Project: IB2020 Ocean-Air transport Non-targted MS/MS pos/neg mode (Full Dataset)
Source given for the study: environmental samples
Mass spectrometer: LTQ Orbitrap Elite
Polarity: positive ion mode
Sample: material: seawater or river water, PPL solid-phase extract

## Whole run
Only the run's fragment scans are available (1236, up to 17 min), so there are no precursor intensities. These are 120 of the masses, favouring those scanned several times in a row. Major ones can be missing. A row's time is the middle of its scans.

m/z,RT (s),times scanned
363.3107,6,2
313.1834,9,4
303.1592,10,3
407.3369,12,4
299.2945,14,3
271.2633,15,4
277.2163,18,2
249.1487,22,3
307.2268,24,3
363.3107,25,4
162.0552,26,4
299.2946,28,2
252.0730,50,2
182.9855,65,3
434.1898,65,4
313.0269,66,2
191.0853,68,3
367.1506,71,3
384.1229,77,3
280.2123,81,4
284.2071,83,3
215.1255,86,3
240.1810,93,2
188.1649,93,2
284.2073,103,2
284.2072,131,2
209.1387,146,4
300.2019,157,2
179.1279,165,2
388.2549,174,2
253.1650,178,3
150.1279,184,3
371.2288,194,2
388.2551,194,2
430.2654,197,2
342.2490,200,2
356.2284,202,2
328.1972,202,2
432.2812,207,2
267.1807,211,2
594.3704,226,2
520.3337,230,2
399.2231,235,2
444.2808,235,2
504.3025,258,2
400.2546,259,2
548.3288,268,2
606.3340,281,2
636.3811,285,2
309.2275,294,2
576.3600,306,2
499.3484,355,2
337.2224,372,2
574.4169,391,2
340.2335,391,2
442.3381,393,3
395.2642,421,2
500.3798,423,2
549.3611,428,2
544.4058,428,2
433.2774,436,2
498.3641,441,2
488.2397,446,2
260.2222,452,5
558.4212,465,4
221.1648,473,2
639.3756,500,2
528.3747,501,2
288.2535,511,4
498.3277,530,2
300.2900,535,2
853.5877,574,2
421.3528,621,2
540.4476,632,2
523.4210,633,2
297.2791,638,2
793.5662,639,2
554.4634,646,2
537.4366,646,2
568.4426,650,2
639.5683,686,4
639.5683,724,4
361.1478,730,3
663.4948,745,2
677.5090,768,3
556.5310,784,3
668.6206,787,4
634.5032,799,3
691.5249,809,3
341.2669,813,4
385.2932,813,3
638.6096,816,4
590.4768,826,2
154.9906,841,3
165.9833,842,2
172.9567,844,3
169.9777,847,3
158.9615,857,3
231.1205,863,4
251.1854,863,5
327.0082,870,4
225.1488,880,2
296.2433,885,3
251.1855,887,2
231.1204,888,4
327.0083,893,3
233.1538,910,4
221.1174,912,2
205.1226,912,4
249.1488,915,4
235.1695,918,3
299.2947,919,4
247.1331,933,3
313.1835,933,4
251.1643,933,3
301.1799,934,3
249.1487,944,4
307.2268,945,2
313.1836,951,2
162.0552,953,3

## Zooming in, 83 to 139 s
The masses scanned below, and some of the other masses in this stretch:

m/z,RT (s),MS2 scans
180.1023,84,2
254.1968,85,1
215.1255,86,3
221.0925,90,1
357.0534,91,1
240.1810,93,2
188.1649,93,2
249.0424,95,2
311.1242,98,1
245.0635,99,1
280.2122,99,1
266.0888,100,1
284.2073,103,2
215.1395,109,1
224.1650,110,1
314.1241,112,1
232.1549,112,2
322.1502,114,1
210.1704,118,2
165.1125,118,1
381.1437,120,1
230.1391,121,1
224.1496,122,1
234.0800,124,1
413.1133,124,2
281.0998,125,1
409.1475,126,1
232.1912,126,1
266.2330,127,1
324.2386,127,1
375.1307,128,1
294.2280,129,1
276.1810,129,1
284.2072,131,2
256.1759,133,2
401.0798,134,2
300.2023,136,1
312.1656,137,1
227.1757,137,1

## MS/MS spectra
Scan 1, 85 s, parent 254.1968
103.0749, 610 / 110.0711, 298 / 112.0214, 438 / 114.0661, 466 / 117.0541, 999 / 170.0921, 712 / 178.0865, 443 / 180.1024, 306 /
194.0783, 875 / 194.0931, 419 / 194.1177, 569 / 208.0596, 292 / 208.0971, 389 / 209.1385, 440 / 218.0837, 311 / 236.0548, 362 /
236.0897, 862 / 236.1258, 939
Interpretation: Tentative composition C11H28NO5+. This scan alone may not settle the call.

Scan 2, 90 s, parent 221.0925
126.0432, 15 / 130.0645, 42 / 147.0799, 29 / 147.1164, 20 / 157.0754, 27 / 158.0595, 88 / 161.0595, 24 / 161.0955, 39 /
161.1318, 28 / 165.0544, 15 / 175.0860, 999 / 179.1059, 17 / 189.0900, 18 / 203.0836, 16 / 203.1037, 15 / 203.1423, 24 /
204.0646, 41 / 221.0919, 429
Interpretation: Tentatively Oxindolylalanine, NC(CC1C(=O)Nc2ccccc21)C(=O)O (C11H12N2O3, [M+H]+). (p = 0.61).
Chance of each structure for C11H12N2O3 [M+H]+: Oxindolylalanine, NC(CC1C(=O)Nc2ccccc21)C(=O)O, p=0.61; O=C(O)C1CC2c3ccccc3NOC2N1, p=0.04; 2-(3-amino-2-oxo-3,4-dihydro-1H-quinolin-4-yl)acetic acid, NC1C(=O)Nc2ccccc2C1CC(=O)O, p=0.04; O=C(O)C1CC2(O)c3ccccc3NC2N1, p=0.03; something else, p=0.28
Fragment ions: m/z 221.0919 C11H13N2O3+ (precursor); m/z 204.0646 C11H10NO3+; m/z 175.0860 C10H11N2O+; m/z 158.0595 C10H8NO+; m/z 130.0645 C9H8N+

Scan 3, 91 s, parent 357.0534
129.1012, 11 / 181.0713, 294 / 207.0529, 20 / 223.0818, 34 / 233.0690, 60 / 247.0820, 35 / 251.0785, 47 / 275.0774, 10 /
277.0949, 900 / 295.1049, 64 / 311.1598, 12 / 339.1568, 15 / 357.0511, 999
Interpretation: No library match. No formula scored well. Precursor loses SO3 to 277.0949.

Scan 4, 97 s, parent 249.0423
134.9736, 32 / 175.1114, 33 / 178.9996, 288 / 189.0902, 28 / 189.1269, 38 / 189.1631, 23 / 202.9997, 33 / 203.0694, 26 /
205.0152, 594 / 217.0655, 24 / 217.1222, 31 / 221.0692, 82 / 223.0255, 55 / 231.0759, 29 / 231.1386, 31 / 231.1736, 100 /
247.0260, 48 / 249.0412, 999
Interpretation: Likely iron adduct ion: FeC8H17O5+. (p = 0.78)

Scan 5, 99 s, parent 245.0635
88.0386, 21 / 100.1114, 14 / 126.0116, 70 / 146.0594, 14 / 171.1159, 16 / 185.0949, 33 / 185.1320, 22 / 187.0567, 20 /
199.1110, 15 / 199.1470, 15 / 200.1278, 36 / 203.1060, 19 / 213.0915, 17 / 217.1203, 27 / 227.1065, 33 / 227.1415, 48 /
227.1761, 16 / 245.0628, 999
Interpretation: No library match. No formula scored well. By mass alone: 88.0386 C3H6NO2+.

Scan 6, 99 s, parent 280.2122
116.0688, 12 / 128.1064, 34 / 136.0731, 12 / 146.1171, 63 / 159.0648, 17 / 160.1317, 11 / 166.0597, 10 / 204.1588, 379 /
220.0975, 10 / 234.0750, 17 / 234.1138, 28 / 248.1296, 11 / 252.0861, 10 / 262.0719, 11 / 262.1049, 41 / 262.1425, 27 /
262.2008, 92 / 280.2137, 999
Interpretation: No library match. Formula candidates: C13H30NO5+ 0.83. The first would be C13H29NO5 as [M+H]+. If C13H30NO5+: fragment formulas: 262.2008 C13H28NO4+, 204.1588 C10H22NO3+, 146.1171 C7H16NO2+, 128.1064 C7H14NO+. Precursor loses H2O to 262.2008.

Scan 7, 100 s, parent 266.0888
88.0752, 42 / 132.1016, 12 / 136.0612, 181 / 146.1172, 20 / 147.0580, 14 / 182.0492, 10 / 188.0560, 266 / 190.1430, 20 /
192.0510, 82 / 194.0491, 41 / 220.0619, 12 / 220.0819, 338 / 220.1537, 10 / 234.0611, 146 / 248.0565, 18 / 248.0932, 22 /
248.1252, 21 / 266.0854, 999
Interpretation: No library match. Formula candidates: C10H12N5O4+ 0.86. The first would be C10H11N5O4 as [M+H]+. If C10H12N5O4+: fragment formulas: 234.0611 C9H8N5O3+, 220.0819 C9H10N5O2+, 192.0510 C7H6N5O2+, 188.0560 C8H6N5O+, 136.0612 C5H6N5+. Precursor loses CH4O to 234.0611, CH2O2 to 220.0819.

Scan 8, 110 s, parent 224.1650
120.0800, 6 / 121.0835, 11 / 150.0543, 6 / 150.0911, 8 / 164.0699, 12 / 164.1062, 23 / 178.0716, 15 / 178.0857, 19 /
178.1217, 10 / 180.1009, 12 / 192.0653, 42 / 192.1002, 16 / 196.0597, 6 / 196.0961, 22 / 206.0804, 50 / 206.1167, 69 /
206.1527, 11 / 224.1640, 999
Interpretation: Tentative composition C13H22NO2+.

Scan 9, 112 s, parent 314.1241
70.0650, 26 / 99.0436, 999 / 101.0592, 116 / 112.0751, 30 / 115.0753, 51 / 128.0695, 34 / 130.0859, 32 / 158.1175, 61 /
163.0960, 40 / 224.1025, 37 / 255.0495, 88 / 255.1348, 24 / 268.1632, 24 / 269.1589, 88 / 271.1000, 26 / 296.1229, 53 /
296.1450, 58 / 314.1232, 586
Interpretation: Tentative composition C14H20NO7+. (p = 0.64).
Fragment ions: m/z 314.1232 C14H20NO7+ (precursor); m/z 255.0495 C11H11O7+; m/z 158.1175 C8H16NO2+; m/z 115.0753 C6H11O2+; m/z 101.0592 C5H9O2+; m/z 99.0436 C5H7O2+

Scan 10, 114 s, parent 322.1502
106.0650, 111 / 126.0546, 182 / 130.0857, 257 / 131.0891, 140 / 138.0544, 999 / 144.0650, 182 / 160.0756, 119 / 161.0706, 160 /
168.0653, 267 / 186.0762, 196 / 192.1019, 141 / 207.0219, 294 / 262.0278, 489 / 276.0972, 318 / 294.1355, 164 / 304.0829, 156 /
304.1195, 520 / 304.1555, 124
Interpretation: Tentative composition C13H24NO8+. This scan alone may not settle the call.

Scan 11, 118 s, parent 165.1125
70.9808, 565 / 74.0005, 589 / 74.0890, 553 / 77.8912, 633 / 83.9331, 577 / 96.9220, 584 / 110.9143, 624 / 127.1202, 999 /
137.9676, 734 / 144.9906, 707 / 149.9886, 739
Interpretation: The ion is C7H17O4+. This scan alone may not settle the call.

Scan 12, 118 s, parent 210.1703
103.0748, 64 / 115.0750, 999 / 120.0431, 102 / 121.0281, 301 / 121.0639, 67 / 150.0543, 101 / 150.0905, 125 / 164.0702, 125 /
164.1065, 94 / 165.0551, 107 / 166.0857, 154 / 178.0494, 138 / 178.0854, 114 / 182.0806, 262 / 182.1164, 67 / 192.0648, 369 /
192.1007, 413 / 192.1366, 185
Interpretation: Tentative composition C9H24NO4+. Another ion of the same compound would help confirm this.

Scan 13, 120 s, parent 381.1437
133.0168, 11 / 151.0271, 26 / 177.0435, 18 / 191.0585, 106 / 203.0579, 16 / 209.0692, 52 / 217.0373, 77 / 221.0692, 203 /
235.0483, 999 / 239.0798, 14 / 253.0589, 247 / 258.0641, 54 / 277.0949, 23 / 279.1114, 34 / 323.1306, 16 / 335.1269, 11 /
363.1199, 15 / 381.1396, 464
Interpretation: Likely metal adduct ion. (p = 0.67)

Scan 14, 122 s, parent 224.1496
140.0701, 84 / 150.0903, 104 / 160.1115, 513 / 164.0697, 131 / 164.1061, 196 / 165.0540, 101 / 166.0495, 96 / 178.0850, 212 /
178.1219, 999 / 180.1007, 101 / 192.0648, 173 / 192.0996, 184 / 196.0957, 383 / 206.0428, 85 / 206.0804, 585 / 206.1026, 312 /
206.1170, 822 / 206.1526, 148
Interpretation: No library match. No formula scored well.

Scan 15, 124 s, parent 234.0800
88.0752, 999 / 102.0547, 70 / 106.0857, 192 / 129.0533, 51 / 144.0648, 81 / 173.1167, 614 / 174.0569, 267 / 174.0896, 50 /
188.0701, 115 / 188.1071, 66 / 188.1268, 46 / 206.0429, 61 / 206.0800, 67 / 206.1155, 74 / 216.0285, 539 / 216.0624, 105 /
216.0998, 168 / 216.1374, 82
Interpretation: Tentative composition C9H16NO4S+. This scan alone may not settle the call.

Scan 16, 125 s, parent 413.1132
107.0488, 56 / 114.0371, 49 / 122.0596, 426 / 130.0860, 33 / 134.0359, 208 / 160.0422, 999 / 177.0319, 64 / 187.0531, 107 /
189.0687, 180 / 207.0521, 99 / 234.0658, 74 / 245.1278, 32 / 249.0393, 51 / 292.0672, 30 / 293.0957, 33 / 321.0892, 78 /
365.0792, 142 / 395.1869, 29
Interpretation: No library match. Formula candidates: C16H21N4O7S+ 0.60. The first would be C16H20N4O7S as [M+H]+. If C16H21N4O7S+: fragments: 321.0892 C15H17N2O4S+, 234.0658 C14H8N3O+, 177.0319 C5H9N2O3S+, 160.0422 C6H10NO2S+, 122.0596 C7H8NO+, 114.0371 C5H8NS+, 107.0488 C7H7O+.

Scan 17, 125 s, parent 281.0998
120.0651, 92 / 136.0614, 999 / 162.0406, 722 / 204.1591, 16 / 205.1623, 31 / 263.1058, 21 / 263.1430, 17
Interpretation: Tentatively 3-hydroxy-2-(7H-purin-6-ylcarbamoylamino)butanoic acid, CC(O)C(NC(=O)Nc1ncnc2nc[nH]c12)C(=O)O (C10H12N6O4, [M+H]+). (p = 0.66).
Chance of each structure for C10H12N6O4 [M+H]+: 3-hydroxy-2-(7H-purin-6-ylcarbamoylamino)butanoic acid, CC(O)C(NC(=O)Nc1ncnc2nc[nH]c12)C(=O)O, p=0.66; something else, p=0.34
Fragment ions: m/z 162.0406 C6H4N5O+; m/z 136.0614 C5H6N5+; m/z 120.0651 C4H10NO3+

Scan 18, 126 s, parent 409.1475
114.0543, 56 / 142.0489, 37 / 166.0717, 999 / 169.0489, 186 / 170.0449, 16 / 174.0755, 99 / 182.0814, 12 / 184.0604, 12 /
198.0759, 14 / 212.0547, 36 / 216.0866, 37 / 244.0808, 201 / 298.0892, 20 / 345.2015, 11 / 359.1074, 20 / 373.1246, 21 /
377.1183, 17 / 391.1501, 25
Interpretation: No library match. Formula candidates: C16H21N6O7+ 0.23. By mass alone: 166.0717 C6H8N5O+, 114.0543 C5H8NO2+.

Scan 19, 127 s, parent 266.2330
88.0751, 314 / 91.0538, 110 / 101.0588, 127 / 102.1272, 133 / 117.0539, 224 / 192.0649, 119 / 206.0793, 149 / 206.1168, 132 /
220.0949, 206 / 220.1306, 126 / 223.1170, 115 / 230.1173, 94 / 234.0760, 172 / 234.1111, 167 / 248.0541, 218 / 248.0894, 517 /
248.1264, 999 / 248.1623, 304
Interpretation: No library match. No formula scored well. By mass alone: 102.1272 C6H16N+.

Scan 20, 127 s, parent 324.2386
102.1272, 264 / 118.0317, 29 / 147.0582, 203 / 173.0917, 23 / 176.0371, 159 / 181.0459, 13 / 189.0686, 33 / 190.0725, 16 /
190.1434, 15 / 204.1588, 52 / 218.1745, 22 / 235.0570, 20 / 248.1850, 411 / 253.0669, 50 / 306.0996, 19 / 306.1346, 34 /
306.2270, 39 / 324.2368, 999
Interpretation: Tentative composition C15H34NO6+. (p = 0.68).
Chance of each structure for C15H33NO6 [M+H]+: CC(O)COCCN(CCOCC(C)O)CCOCC(C)O, p=0.11; something else, p=0.89
Fragment ions: m/z 324.2368 C15H34NO6+ (precursor); m/z 306.2270 C15H32NO5+; m/z 248.1850 C12H26NO4+; m/z 218.1745 C11H24NO3+; m/z 204.1588 C10H22NO3+; m/z 102.1272 C6H16N+

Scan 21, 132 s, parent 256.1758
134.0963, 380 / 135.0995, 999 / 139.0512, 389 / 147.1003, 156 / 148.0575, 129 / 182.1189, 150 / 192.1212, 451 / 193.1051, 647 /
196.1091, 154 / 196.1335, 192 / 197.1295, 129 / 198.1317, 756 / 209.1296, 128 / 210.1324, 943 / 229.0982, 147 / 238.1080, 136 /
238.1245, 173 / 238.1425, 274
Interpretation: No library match. No formula scored well. Precursor loses C2H6O to 210.1324.

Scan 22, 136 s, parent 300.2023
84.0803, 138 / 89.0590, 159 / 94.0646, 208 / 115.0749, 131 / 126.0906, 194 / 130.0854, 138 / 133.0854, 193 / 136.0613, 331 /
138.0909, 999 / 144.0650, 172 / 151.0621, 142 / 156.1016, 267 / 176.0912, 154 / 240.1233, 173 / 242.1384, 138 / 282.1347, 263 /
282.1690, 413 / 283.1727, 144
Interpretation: Tentative composition C12H30NO7+. This scan alone may not settle the call. (p = 0.84).
Fragment ions: m/z 156.1016 C8H14NO2+; m/z 133.0854 C6H13O3+; m/z 115.0749 C6H11O2+; m/z 89.0590 C4H9O2+

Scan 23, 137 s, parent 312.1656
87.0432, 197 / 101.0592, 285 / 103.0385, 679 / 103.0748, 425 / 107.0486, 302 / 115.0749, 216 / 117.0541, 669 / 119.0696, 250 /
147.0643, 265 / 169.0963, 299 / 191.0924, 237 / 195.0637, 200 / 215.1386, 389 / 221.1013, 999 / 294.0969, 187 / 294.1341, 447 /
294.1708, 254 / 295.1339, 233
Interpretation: Likely formula C12H22O8 ([M+NH4]+, ion C12H26NO8+). (p = 0.73).
Chance of each structure for C12H22O8 [M+NH4]+: CCOC(=O)COCCOCCOCCOCC(=O)O, p=0.07; COC(=O)CCOCCOCCOCCOCC(=O)O, p=0.03; something else, p=0.90
Fragment ions: m/z 221.1013 C9H17O6+; m/z 195.0637 C10H11O4+; m/z 147.0643 C6H11O4+; m/z 119.0696 C5H11O3+; m/z 117.0541 C5H9O3+; m/z 115.0749 C6H11O2+; m/z 107.0486 C7H7O+; m/z 103.0748 C5H11O2+; m/z 103.0385 C4H7O3+; m/z 101.0592 C5H9O2+; m/z 87.0432 C4H7O2+

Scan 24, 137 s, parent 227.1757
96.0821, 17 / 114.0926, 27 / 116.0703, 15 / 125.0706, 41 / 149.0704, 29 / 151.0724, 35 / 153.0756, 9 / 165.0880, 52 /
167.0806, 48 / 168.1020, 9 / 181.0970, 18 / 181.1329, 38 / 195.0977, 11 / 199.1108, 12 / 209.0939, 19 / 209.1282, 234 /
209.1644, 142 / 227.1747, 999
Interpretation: Tentative composition C12H23N2O2+.

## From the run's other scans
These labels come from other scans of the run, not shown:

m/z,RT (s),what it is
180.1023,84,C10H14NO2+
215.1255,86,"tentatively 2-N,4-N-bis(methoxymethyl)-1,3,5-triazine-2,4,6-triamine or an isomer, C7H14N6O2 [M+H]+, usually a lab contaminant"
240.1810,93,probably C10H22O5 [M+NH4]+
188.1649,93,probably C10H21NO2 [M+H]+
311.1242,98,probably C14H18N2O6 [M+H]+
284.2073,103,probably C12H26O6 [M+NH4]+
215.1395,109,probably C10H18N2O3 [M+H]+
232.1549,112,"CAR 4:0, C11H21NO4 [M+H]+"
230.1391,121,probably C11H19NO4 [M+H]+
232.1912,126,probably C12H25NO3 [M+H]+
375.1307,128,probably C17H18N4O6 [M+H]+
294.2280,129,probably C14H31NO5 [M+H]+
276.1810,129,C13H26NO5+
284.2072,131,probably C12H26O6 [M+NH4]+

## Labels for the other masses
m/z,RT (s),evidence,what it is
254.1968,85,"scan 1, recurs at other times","tentatively C11H28NO5+ (perhaps background, or a peak's tail)"
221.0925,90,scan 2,"tentatively Oxindolylalanine, C11H12N2O3 [M+H]+"
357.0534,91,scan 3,unknown
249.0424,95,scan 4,probably an iron adduct ion
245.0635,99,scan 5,unknown
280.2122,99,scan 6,unknown
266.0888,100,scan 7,unknown
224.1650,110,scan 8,tentatively C13H22NO2+
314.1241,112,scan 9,tentatively C14H20NO7+
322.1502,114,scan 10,tentatively C13H24NO8+
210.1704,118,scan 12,tentatively C9H24NO4+
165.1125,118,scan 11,probably C7H17O4+
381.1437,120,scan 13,probably a metal adduct ion
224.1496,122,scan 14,unknown
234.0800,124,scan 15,tentatively C9H16NO4S+
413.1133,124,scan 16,unknown
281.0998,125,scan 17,"tentatively 3-hydroxy-2-(7H-purin-6-ylcarbamoylamino)butanoic acid, C10H12N6O4 [M+H]+"
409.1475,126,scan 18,unknown
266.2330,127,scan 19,unknown
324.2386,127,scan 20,tentatively C15H34NO6+
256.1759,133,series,"probably an ethoxylated polymer, one of a series 44.026 Da apart in neutral mass"
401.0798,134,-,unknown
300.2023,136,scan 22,"tentatively C12H30NO7+, in a PEG-type series, so probably a contaminant"
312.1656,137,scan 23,probably C12H22O8 [M+NH4]+
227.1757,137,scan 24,tentatively C12H23N2O2+